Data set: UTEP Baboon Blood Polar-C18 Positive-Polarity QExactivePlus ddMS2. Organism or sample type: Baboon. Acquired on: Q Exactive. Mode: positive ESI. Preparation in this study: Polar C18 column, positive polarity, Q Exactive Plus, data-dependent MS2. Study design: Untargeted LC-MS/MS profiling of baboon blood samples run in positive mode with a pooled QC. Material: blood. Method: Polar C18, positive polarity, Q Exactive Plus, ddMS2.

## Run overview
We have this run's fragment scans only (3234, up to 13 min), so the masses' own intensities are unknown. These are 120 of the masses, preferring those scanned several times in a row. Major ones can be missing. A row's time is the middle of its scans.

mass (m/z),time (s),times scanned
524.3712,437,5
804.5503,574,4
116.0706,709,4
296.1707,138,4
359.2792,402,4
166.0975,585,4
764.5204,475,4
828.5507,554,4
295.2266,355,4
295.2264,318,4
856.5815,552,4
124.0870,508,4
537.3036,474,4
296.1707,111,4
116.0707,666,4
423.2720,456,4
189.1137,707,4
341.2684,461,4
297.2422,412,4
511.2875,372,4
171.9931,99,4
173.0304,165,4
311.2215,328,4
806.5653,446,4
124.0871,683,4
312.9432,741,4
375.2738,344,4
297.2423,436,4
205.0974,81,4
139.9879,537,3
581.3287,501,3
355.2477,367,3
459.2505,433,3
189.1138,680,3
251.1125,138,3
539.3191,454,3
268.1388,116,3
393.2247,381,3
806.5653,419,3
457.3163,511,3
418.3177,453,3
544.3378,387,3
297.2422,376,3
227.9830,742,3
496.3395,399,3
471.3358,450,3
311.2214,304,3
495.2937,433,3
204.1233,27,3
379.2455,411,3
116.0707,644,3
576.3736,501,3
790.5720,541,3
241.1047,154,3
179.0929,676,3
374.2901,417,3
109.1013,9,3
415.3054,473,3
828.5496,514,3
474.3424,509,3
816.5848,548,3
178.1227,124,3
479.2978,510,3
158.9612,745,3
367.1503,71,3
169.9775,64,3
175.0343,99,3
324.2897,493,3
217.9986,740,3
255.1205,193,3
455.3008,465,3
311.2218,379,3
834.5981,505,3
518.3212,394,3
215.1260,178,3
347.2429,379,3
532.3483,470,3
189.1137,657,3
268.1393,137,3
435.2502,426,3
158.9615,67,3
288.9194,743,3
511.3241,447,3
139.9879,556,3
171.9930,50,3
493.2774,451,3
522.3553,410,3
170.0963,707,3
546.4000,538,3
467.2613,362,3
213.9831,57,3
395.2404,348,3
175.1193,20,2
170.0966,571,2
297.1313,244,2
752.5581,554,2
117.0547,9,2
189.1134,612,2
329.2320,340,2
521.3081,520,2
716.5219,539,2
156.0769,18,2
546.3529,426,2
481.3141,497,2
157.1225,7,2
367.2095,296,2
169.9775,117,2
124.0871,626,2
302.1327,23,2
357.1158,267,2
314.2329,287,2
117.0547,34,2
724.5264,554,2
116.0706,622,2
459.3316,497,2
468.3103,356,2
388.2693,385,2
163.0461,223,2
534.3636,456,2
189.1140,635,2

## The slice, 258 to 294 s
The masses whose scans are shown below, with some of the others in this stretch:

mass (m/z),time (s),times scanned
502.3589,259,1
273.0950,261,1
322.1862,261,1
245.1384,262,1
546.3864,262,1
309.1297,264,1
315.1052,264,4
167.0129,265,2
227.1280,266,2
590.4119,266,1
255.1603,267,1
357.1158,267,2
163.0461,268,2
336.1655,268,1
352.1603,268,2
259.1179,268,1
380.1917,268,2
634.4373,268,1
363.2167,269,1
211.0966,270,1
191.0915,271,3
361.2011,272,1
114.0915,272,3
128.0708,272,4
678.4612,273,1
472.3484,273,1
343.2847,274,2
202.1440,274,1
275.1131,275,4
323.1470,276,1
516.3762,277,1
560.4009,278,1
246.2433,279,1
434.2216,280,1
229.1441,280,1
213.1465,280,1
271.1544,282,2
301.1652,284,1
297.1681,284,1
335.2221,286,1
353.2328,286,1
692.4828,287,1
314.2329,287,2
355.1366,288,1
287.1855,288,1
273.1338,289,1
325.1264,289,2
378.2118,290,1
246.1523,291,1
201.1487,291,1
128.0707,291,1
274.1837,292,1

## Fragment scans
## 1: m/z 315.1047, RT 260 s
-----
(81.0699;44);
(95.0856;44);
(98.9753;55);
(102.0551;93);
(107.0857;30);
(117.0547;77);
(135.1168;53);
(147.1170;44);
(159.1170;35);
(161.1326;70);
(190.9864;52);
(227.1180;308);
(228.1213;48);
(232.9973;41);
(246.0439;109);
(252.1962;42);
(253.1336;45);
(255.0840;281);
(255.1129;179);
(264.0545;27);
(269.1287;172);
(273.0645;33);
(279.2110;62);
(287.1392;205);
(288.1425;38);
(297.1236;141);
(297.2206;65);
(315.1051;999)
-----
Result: Ion formula C12H20NaO8+; adduct and structure open. This scan alone may not settle the call.

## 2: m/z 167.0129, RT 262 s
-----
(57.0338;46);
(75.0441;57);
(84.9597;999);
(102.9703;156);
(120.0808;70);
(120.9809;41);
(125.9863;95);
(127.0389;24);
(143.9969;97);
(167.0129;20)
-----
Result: Likely inorganic or metal-containing ion. Confidence 0.80.

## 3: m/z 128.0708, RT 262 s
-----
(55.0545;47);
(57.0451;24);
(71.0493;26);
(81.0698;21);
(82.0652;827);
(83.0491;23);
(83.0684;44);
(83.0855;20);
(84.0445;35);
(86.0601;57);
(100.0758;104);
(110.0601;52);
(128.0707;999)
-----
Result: Ion formula C6H10NO2+; adduct and structure open. Confidence 1.00.
Peak formulas, by exact mass:
55.0545 = C4H7+ loss of C2H3NO2
82.0652 = C5H8N+ loss of CH2O2
84.0445 = C4H6NO+ loss of C2H4O
86.0601 = C4H8NO+ loss of C2H2O
100.0758 = C5H10NO+ loss of CO
110.0601 = C6H8NO+ loss of H2O
128.0707 = C6H10NO2+ (precursor)

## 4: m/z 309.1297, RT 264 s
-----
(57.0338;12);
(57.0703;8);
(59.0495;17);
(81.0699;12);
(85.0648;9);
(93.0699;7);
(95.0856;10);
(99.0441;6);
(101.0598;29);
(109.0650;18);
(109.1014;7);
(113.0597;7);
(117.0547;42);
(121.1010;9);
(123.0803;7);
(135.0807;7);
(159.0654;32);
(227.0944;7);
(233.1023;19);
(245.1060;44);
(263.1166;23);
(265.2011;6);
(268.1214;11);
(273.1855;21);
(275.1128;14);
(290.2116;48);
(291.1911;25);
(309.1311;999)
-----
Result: Small ions: 159.0654 C7H11O4+, 135.0807 C9H11O+, 123.0803 C8H11O+, 121.1010 C9H13+, 117.0547 C5H9O3+, 113.0597 C6H9O2+, 109.1014 C8H13+, 109.0650 C7H9O+, 101.0598 C5H9O2+, 99.0441 C5H7O2+, 95.0856 C7H11+, 93.0699 C7H9+, 85.0648 C5H9O+, 81.0699 C6H9+, 59.0495 C3H7O+, 57.0703 C4H9+, 57.0338 C3H5O+.

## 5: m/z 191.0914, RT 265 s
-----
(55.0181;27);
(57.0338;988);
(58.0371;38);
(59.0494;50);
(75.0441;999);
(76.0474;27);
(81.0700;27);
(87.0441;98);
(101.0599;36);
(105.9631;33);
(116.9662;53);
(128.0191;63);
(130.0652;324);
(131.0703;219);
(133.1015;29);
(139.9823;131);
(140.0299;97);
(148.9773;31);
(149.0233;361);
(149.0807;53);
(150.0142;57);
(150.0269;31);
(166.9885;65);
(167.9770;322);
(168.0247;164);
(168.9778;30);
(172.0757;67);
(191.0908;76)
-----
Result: Ion C8H15O5+, likely [M+H]+ of C8H14O5; structure open. Confidence 0.78.
Peak formulas, by exact mass:
57.0338 = C3H5O+
59.0494 = C3H7O+
75.0441 = C3H7O2+
87.0441 = C4H7O2+
131.0703 = C6H11O3+ loss of C2H4O2
149.0807 = C6H13O4+ loss of C2H2O
191.0908 = C8H15O5+ (precursor)

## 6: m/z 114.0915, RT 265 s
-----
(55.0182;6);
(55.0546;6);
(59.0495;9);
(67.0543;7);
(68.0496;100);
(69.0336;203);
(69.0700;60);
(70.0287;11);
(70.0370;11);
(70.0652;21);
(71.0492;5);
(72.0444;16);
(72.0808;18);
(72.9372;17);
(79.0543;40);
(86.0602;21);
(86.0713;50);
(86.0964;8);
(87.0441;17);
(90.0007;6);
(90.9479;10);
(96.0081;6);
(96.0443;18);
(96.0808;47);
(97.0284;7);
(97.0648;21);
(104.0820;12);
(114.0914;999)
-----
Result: Ion formula C6H12NO+; adduct and structure open. Confidence 1.00.
Peak formulas, by exact mass:
59.0495 = C3H7O+ loss of C3H5N
68.0496 = C4H6N+ loss of C2H6O
69.0336 = C4H5O+ loss of C2H7N
69.0700 = C5H9+ loss of CH3NO
70.0287 = C3H4NO+ loss of C3H8
70.0652 = C4H8N+ loss of C2H4O
72.0444 = C3H6NO+ loss of C3H6
72.0808 = C4H10N+ loss of C2H2O
79.0543 = C6H7+ loss of H2O + NH3
86.0602 = C4H8NO+ loss of C2H4
96.0808 = C6H10N+ loss of H2O
97.0648 = C6H9O+ loss of NH3
114.0914 = C6H12NO+ (precursor)

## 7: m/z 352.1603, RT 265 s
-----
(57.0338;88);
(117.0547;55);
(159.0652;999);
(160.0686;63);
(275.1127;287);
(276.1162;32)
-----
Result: Ion C14H26NO9+, likely [M+NH4]+ of C14H22O9; structure open. Confidence 0.98.
Peak formulas, by exact mass:
57.0338 = C3H5O+
117.0547 = C5H9O3+
159.0652 = C7H11O4+
275.1127 = C12H19O7+ loss of C2H7NO2
Candidates for C14H22O9 [M+NH4]+, with the chance of each:
[2-acetyloxy-3-(2,3-diacetyloxypropoxy)propyl] acetate, CC(=O)OCC(COCC(COC(C)=O)OC(C)=O)OC(C)=O, p=45%
CC(=O)OCC(COC(C)=O)OC(COC(C)=O)COC(C)=O, p=13%
CC(=O)OCC(COC(C)=O)OCC(COC(C)=O)OC(C)=O, p=9%
something else, p=33%

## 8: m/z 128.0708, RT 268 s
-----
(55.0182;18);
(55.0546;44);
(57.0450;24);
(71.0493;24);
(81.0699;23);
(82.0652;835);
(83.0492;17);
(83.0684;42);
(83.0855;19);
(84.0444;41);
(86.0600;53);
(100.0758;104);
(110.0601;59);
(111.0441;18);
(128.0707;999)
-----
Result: Ion formula C6H10NO2+; adduct and structure open. Confidence 1.00.
Peak formulas, by exact mass:
55.0546 = C4H7+ loss of C2H3NO2
82.0652 = C5H8N+ loss of CH2O2
84.0444 = C4H6NO+ loss of C2H4O
86.0600 = C4H8NO+ loss of C2H2O
100.0758 = C5H10NO+ loss of CO
110.0601 = C6H8NO+ loss of H2O
128.0707 = C6H10NO2+ (precursor)

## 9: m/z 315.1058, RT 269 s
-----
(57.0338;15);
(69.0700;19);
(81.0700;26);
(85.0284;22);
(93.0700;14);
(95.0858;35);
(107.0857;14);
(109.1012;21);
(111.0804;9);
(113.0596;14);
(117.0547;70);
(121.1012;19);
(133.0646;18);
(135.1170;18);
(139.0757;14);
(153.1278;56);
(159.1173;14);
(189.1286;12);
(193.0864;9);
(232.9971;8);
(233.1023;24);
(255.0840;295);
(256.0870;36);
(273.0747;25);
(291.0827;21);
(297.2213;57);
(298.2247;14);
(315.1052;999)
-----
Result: Ion C12H20NaO8+, likely [M+Na]+ of C12H20O8; structure open. Confidence 0.94. Class: Glycerolipids.
Peak formulas, by exact mass:
57.0338 = C3H5O+
69.0700 = C5H9+
81.0700 = C6H9+
85.0284 = C4H5O2+
93.0700 = C7H9+
95.0858 = C7H11+
107.0857 = C8H11+
109.1012 = C8H13+
113.0596 = C6H9O2+
117.0547 = C5H9O3+
121.1012 = C9H13+
133.0646 = C9H9O+
135.1170 = C10H15+
139.0757 = C8H11O2+
153.1278 = C10H17O+
233.1023 = C10H17O6+ loss of C2H3NaO2
255.0840 = C10H16NaO6+ loss of C2H4O2
315.1052 = C12H20NaO8+ (precursor)

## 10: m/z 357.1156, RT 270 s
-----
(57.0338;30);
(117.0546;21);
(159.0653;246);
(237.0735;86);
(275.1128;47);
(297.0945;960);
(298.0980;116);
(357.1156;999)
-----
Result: Comes out with scan 7, and together they fit one molecule, C14H22O9, as [M+NH4]+ there and [M+Na]+ here. The ion is then C14H22NaO9+.
Peak formulas, by exact mass:
159.0653 = C7H11O4+
237.0735 = C10H14NaO5+
275.1128 = C12H19O7+ loss of C2H3NaO2
297.0945 = C12H18NaO7+ loss of C2H4O2
357.1156 = C14H22NaO9+ (precursor)
Candidates for C14H22O9 [M+Na]+, with the chance of each:
[2-acetyloxy-3-(2,3-diacetyloxypropoxy)propyl] acetate, CC(=O)OCC(COCC(COC(C)=O)OC(C)=O)OC(C)=O, p=43%
CC(=O)OCC(COC(C)=O)OCC(COC(C)=O)OC(C)=O, p=13%
CC(=O)OCC(COC(C)=O)OC(COC(C)=O)COC(C)=O, p=9%
something else, p=35%

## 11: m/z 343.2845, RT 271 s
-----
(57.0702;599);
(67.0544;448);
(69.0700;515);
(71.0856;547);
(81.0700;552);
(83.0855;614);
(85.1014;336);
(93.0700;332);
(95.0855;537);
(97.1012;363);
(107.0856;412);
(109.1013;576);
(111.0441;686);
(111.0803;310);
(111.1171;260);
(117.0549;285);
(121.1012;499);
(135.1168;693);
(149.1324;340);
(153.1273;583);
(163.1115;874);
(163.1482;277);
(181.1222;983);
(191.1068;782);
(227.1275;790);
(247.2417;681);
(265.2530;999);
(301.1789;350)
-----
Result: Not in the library, but it fragments like Methyl 12-hydroxyoctadecanoate (CCCCCCC(O)CCCCCCCCCCC(=O)OC) offset by +27.9949 = +CO. So [M+H]+ of C20H38O4. The formula is firmer than the structure.
Peak formulas, by exact mass:
57.0702 = C4H9+
67.0544 = C5H7+
69.0700 = C5H9+
71.0856 = C5H11+
81.0700 = C6H9+
83.0855 = C6H11+
85.1014 = C6H13+
93.0700 = C7H9+
95.0855 = C7H11+
97.1012 = C7H13+
107.0856 = C8H11+
109.1013 = C8H13+
111.0441 = C6H7O2+
111.0803 = C7H11O+
111.1171 = C8H15+
121.1012 = C9H13+
135.1168 = C10H15+
149.1324 = C11H17+
153.1273 = C10H17O+
163.1115 = C11H15O+
163.1482 = C12H19+
181.1222 = C11H17O2+
247.2417 = C18H31+
265.2530 = C18H33O+ loss of C2H6O3

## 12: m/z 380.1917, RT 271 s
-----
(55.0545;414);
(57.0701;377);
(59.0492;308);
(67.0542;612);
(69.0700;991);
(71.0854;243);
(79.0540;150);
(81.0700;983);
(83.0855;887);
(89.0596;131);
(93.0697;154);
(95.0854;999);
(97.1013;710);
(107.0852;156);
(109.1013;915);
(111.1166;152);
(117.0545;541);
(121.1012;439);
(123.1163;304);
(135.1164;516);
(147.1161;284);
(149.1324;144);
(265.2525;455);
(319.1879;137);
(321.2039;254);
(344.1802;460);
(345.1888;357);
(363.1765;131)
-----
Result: Best ion formula, uncertain: C16H30NO9+. Confidence 0.69.
Peak formulas, by exact mass:
55.0545 = C4H7+
57.0701 = C4H9+
59.0492 = C3H7O+
67.0542 = C5H7+
69.0700 = C5H9+
71.0854 = C5H11+
79.0540 = C6H7+
81.0700 = C6H9+
83.0855 = C6H11+
89.0596 = C4H9O2+
93.0697 = C7H9+
95.0854 = C7H11+
97.1013 = C7H13+
107.0852 = C8H11+
109.1013 = C8H13+
111.1166 = C8H15+
117.0545 = C5H9O3+
121.1012 = C9H13+
123.1163 = C9H15+
135.1164 = C10H15+
147.1161 = C11H15+
149.1324 = C11H17+

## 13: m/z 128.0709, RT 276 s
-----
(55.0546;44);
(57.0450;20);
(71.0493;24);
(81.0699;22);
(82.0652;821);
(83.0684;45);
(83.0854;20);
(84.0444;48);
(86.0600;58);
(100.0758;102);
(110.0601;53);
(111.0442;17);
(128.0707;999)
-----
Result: Ion formula C6H10NO2+; adduct and structure open. Confidence 1.00. Class: Carboxylic acids and derivatives.
Peak formulas, by exact mass:
55.0546 = C4H7+ loss of C2H3NO2
82.0652 = C5H8N+ loss of CH2O2
84.0444 = C4H6NO+ loss of C2H4O
86.0600 = C4H8NO+ loss of C2H2O
100.0758 = C5H10NO+ loss of CO
110.0601 = C6H8NO+ loss of H2O
128.0707 = C6H10NO2+ (precursor)

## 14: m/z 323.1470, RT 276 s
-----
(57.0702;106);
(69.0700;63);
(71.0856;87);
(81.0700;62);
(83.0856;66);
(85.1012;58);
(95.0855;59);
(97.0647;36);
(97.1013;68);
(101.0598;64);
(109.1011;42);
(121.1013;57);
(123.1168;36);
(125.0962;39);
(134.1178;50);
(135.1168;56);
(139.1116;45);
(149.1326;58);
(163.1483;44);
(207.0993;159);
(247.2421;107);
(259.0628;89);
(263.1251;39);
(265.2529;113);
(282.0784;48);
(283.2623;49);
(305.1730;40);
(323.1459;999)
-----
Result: Best ion formula, uncertain: C15H24NaO6+. This ion alone may not settle the call. Confidence 0.67.
Peak formulas, by exact mass:
57.0702 = C4H9+
69.0700 = C5H9+
71.0856 = C5H11+
81.0700 = C6H9+
83.0856 = C6H11+
85.1012 = C6H13+
95.0855 = C7H11+
97.0647 = C6H9O+
97.1013 = C7H13+
101.0598 = C5H9O2+
109.1011 = C8H13+
121.1013 = C9H13+
123.1168 = C9H15+
125.0962 = C8H13O+
135.1168 = C10H15+
139.1116 = C9H15O+
149.1326 = C11H17+
163.1483 = C12H19+
207.0993 = C10H16NaO3+
263.1251 = C13H20NaO4+ loss of C2H4O2
323.1459 = C15H24NaO6+ (precursor)

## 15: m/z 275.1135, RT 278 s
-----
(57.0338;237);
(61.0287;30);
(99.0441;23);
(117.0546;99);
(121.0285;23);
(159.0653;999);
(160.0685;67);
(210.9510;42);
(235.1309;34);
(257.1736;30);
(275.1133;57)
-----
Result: Ion formula C12H19O7+; adduct and structure open. May be an in-source fragment. Confidence 0.91.
Peak formulas, by exact mass:
57.0338 = C3H5O+
117.0546 = C5H9O3+
159.0653 = C7H11O4+
275.1133 = C12H19O7+ (precursor)

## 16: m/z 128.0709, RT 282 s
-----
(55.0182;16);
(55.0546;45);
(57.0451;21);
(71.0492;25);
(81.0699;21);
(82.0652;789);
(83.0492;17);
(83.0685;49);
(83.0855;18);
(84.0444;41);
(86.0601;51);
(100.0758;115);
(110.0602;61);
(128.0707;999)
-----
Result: Ion formula C6H10NO2+; adduct and structure open. Confidence 1.00.
Peak formulas, by exact mass:
55.0546 = C4H7+ loss of C2H3NO2
82.0652 = C5H8N+ loss of CH2O2
84.0444 = C4H6NO+ loss of C2H4O
86.0601 = C4H8NO+ loss of C2H2O
100.0758 = C5H10NO+ loss of CO
110.0602 = C6H8NO+ loss of H2O
128.0707 = C6H10NO2+ (precursor)

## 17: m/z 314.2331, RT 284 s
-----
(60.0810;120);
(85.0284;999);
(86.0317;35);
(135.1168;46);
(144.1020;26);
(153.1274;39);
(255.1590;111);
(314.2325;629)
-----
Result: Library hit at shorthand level: CAR 10:1 | C17H32NO4 | [M]+.
Peak formulas, by exact mass:
60.0810 = C3H10N+
85.0284 = C4H5O2+
135.1168 = C10H15+
153.1274 = C10H17O+
255.1590 = C14H23O4+ loss of C3H9N
314.2325 = C17H32NO4+ (precursor)

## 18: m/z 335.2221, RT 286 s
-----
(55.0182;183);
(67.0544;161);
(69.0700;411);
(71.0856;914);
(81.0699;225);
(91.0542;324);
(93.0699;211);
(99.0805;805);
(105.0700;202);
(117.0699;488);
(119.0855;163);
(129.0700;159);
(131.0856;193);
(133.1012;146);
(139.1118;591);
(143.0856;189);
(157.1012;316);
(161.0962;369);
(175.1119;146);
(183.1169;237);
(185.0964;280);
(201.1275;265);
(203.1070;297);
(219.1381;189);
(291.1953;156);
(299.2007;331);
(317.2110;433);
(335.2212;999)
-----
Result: Ion formula C20H31O4+; adduct and structure open. Confidence 1.00.
Peak formulas, by exact mass:
55.0182 = C3H3O+
67.0544 = C5H7+
69.0700 = C5H9+
71.0856 = C5H11+
81.0699 = C6H9+
91.0542 = C7H7+
93.0699 = C7H9+
99.0805 = C6H11O+
105.0700 = C8H9+
117.0699 = C9H9+
119.0855 = C9H11+
129.0700 = C10H9+
131.0856 = C10H11+
133.1012 = C10H13+
139.1118 = C9H15O+
143.0856 = C11H11+
157.1012 = C12H13+
161.0962 = C11H13O+
175.1119 = C12H15O+
183.1169 = C14H15+
201.1275 = C14H17O+
203.1070 = C13H15O2+
219.1381 = C14H19O2+
291.1953 = C18H27O3+ loss of C2H4O
299.2007 = C20H27O2+ loss of 2 H2O
317.2110 = C20H29O3+ loss of H2O
335.2212 = C20H31O4+ (precursor)

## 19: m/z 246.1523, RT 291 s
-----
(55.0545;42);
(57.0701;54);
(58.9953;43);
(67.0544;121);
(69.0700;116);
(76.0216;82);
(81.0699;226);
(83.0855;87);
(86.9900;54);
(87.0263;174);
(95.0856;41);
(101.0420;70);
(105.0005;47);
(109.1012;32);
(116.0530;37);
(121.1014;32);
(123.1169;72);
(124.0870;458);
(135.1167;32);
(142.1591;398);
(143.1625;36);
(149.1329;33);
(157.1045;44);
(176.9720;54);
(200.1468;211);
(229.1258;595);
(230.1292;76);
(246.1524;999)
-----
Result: [M+H]+ of C12H23NO2S; best candidate, uncertain: 2-octyl-1,3-thiazolidine-4-carboxylic acid, CCCCCCCCC1NC(C(=O)O)CS1. Confidence 0.66.
Peak formulas, by exact mass:
55.0545 = C4H7+
57.0701 = C4H9+
58.9953 = C2H3S+
67.0544 = C5H7+
69.0700 = C5H9+
76.0216 = C2H6NS+
81.0699 = C6H9+
83.0855 = C6H11+
86.9900 = C3H3OS+
87.0263 = C4H7S+
95.0856 = C7H11+
101.0420 = C5H9S+
105.0005 = C3H5O2S+
109.1012 = C8H13+
116.0530 = C5H10NS+
121.1014 = C9H13+
123.1169 = C9H15+
135.1167 = C10H15+
142.1591 = C9H20N+
149.1329 = C11H17+
157.1045 = C9H17S+ loss of C3H7NO2
200.1468 = C11H22NS+ loss of CH2O2
229.1258 = C12H21O2S+ loss of NH3
246.1524 = C12H24NO2S+ (precursor)
Candidates for C12H23NO2S [M+H]+, with the chance of each:
2-octyl-1,3-thiazolidine-4-carboxylic acid, CCCCCCCCC1NC(C(=O)O)CS1, p=66%
2-heptyl-2-methyl-1,3-thiazolidine-4-carboxylic acid, CCCCCCCC1(C)NC(C(=O)O)CS1, p=3%
something else, p=31%

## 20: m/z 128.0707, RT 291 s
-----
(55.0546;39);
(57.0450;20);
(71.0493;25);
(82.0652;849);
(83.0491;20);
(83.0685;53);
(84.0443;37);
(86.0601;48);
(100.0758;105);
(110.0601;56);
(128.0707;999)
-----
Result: Ion formula C6H10NO2+; adduct and structure open. Confidence 1.00. Class: Carboxylic acids and derivatives.
Peak formulas, by exact mass:
55.0546 = C4H7+ loss of C2H3NO2
82.0652 = C5H8N+ loss of CH2O2
84.0443 = C4H6NO+ loss of C2H4O
86.0601 = C4H8NO+ loss of C2H2O
100.0758 = C5H10NO+ loss of CO
110.0601 = C6H8NO+ loss of H2O
128.0707 = C6H10NO2+ (precursor)

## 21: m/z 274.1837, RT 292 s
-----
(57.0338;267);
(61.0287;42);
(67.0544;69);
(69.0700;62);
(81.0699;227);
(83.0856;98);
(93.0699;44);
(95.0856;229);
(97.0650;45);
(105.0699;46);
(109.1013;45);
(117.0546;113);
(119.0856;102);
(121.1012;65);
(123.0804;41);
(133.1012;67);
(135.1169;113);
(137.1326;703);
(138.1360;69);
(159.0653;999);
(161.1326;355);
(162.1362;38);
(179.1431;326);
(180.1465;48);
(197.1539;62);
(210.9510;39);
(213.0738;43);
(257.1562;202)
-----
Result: Precursor loses NH3 to 257.1562. Small ions: 137.1326 C10H17+, 95.0856 C7H11+, 83.0856 C6H11+, 81.0699 C6H9+, 69.0700 C5H9+, 67.0544 C5H7+, 57.0338 C3H5O+.

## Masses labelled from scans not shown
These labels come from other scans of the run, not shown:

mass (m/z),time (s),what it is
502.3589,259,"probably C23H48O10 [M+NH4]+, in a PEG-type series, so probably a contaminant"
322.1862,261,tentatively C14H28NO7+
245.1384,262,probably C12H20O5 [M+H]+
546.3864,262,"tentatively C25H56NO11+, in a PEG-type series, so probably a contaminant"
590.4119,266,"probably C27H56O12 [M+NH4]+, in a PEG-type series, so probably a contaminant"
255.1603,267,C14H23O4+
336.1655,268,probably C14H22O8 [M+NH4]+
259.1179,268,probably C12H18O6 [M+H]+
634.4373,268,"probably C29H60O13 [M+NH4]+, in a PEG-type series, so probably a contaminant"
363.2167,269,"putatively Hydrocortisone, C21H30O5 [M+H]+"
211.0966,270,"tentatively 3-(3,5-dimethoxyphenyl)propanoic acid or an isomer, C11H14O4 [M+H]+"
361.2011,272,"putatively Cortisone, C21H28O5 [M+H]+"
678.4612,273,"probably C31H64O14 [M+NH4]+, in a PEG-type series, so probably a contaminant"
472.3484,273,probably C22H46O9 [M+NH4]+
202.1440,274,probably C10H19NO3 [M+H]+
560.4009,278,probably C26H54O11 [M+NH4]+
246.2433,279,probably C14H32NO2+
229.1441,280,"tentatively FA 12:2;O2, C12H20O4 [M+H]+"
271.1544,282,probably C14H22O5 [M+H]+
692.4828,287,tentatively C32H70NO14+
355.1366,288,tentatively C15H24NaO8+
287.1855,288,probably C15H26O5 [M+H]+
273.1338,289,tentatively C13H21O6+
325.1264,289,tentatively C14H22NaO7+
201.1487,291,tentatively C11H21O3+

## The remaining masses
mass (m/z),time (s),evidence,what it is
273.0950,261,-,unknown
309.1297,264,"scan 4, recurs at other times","unknown (perhaps background, or a peak's tail)"
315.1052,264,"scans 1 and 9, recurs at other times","probably C12H20O8 [M+Na]+ (perhaps background, or a peak's tail)"
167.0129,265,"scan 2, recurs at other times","probably an inorganic or metal-containing ion (perhaps background, or a peak's tail)"
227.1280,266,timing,probably [M+H-H2O]+ of the molecule that gives 245.1384 (C12H20O5)
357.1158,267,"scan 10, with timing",probably [M+Na]+ of the molecule that gives 352.1603 (C14H22O9)
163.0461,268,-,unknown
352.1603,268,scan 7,probably C14H22O9 [M+NH4]+
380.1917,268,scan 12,tentatively C16H30NO9+
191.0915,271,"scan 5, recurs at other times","probably C8H14O5 [M+H]+ (perhaps background, or a peak's tail)"
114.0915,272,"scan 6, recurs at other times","C6H12NO+ (perhaps background, or a peak's tail)"
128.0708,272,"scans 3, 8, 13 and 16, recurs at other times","C6H10NO2+ (perhaps background, or a peak's tail)"
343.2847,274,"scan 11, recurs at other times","probably C20H38O4 [M+H]+ (perhaps background, or a peak's tail)"
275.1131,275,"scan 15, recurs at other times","probably C12H19O7+ (perhaps background, or a peak's tail)"
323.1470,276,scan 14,tentatively C15H24NaO6+
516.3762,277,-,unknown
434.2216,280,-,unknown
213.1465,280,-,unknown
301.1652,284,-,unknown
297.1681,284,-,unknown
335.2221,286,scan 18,C20H31O4+
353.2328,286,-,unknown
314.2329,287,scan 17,"putatively CAR 10:1, C17H32NO4 [M]+"
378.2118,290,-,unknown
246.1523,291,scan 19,"tentatively 2-octyl-1,3-thiazolidine-4-carboxylic acid, C12H23NO2S [M+H]+"
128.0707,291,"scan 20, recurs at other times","C6H10NO2+ (perhaps background, or a peak's tail)"
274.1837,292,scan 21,unknown

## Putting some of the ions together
- At 262 s, 2 masses probably come from one molecule, C12H20O5: 245.1384 [M+H]+ and 227.1280 [M+H-H2O]+.
- At 268 s, 2 masses probably come from one molecule, C14H22O9: 352.1603 [M+NH4]+ and 357.1158 [M+Na]+.